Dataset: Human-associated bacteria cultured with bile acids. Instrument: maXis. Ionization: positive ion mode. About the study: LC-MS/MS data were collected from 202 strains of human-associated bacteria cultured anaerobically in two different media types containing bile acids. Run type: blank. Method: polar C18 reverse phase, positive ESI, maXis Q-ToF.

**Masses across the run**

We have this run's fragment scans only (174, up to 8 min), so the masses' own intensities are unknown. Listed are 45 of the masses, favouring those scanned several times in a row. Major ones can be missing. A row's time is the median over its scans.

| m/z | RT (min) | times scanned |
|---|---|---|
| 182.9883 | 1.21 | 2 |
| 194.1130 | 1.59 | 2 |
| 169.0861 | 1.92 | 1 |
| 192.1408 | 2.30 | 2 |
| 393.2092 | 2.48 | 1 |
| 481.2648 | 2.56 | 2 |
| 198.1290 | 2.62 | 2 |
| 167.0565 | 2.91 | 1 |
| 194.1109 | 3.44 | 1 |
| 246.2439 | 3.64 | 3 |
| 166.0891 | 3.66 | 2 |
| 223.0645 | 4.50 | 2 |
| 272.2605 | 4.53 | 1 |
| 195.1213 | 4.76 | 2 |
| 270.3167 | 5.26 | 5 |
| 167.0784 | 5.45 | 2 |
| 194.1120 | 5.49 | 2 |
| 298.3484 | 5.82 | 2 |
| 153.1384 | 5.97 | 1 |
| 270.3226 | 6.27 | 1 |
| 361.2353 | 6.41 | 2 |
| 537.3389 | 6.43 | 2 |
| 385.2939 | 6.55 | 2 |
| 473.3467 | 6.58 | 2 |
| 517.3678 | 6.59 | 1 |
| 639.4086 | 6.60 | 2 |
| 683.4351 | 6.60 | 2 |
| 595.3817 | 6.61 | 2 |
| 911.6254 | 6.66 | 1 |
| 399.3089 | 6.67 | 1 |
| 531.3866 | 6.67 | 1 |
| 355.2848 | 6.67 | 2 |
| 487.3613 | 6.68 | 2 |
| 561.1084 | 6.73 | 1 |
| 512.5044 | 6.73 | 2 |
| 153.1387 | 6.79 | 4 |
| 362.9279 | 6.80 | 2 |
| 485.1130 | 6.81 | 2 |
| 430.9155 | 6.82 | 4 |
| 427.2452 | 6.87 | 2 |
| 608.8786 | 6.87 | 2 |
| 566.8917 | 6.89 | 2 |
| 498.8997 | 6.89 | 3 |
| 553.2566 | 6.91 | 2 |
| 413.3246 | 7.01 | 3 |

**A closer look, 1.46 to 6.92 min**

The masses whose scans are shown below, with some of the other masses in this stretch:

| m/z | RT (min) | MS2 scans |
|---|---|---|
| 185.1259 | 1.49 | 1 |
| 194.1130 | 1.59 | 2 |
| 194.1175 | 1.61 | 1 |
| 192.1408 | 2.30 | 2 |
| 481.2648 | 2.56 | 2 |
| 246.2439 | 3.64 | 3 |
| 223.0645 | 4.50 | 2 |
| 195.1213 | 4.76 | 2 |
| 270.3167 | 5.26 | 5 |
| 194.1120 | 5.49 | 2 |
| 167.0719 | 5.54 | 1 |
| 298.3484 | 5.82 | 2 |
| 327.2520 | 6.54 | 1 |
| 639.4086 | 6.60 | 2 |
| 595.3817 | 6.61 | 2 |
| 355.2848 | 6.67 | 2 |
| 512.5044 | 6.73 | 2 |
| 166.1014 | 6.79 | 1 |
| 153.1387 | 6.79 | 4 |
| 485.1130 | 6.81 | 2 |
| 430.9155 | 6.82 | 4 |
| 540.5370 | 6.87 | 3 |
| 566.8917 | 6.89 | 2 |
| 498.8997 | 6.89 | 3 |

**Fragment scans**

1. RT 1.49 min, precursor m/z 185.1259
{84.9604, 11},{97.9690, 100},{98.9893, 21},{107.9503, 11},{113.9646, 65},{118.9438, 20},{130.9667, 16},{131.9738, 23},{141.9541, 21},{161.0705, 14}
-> Best ion formula, uncertain: C5H13N8+. Much of the strong signal is not assigned to this ion.

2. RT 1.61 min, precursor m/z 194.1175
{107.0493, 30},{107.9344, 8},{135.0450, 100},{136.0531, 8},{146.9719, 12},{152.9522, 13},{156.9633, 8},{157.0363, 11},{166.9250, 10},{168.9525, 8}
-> Composition C11H16NO2+; not identified further. Confidence 0.97.
Peaks: m/z 135.0450 C8H7O2+ | m/z 107.0493 C7H7O+

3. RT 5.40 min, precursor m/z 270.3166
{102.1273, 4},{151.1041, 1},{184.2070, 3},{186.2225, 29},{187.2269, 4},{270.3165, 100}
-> Composition C18H40N+; not identified further. Confidence 1.00. Class: Organonitrogen compounds.
Peaks: m/z 270.3165 C18H40N+ precursor | m/z 186.2225 C12H28N+ | m/z 184.2070 C12H26N+ | m/z 102.1273 C6H16N+

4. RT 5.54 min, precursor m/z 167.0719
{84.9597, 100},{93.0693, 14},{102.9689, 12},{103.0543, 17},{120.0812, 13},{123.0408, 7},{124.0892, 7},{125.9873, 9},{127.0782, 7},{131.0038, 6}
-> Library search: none. No confident formula. Small ions: 103.0543 C8H7+.

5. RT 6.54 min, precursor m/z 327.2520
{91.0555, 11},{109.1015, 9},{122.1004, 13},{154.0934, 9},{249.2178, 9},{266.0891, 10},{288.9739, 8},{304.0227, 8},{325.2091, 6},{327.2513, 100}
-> Best ion formula, uncertain: C18H32N4Na+. This ion alone may not settle the call.

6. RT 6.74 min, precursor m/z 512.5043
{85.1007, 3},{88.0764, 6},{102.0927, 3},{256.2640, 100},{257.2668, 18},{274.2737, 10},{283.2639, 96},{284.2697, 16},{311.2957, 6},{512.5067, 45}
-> Composition C32H66NO3+; not identified further. Confidence 0.94. Class: Fatty Acyls.
Peaks: m/z 512.5067 C32H66NO3+ precursor | m/z 311.2957 C20H39O2+ | m/z 283.2639 C18H35O2+ | m/z 274.2737 C16H36NO2+ | m/z 256.2640 C16H34NO+ | m/z 88.0764 C4H10NO+

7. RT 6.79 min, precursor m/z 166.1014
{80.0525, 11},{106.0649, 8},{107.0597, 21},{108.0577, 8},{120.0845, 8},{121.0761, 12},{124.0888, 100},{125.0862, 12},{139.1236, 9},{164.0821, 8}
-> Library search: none. No confident formula.

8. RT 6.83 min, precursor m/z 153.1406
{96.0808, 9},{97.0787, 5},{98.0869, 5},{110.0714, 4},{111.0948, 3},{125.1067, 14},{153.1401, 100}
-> Composition C9H17N2+; not identified further. Confidence 0.92.
Peaks: m/z 153.1401 C9H17N2+ precursor | m/z 125.1067 C7H13N2+ | m/z 96.0808 C6H10N+

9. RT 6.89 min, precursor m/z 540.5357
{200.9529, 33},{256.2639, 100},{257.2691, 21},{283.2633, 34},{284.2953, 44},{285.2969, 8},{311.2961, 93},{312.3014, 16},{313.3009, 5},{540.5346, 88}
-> Composition C34H70NO3+; not identified further. Confidence 0.99.
Peaks: m/z 540.5346 C34H70NO3+ precursor | m/z 311.2961 C20H39O2+ | m/z 284.2953 C18H38NO+ | m/z 283.2633 C18H35O2+ | m/z 256.2639 C16H34NO+

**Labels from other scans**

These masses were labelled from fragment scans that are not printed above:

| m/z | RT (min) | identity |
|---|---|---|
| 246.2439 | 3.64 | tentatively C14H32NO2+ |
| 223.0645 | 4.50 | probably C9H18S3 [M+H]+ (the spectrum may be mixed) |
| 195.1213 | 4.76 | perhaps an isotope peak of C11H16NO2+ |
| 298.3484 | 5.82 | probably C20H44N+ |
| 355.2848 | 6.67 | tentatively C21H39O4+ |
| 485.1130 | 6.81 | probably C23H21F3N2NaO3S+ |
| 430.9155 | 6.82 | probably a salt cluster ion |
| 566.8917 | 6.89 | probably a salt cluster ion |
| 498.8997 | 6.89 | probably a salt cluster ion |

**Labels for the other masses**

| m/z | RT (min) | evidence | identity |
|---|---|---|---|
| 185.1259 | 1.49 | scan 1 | tentatively C5H13N8+ (the spectrum may be mixed) |
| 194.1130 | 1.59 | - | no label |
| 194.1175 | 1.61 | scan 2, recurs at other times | C11H16NO2+ (perhaps background, or a peak's tail) |
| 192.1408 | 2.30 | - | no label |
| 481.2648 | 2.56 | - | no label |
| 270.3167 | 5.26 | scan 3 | C18H40N+ |
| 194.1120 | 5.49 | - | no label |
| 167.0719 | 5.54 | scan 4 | no label |
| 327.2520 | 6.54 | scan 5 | tentatively C18H32N4Na+ |
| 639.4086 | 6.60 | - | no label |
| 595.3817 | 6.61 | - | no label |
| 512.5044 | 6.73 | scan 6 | C32H66NO3+ |
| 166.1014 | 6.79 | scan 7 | no label |
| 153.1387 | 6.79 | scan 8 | C9H17N2+ |
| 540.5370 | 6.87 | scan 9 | C34H70NO3+ |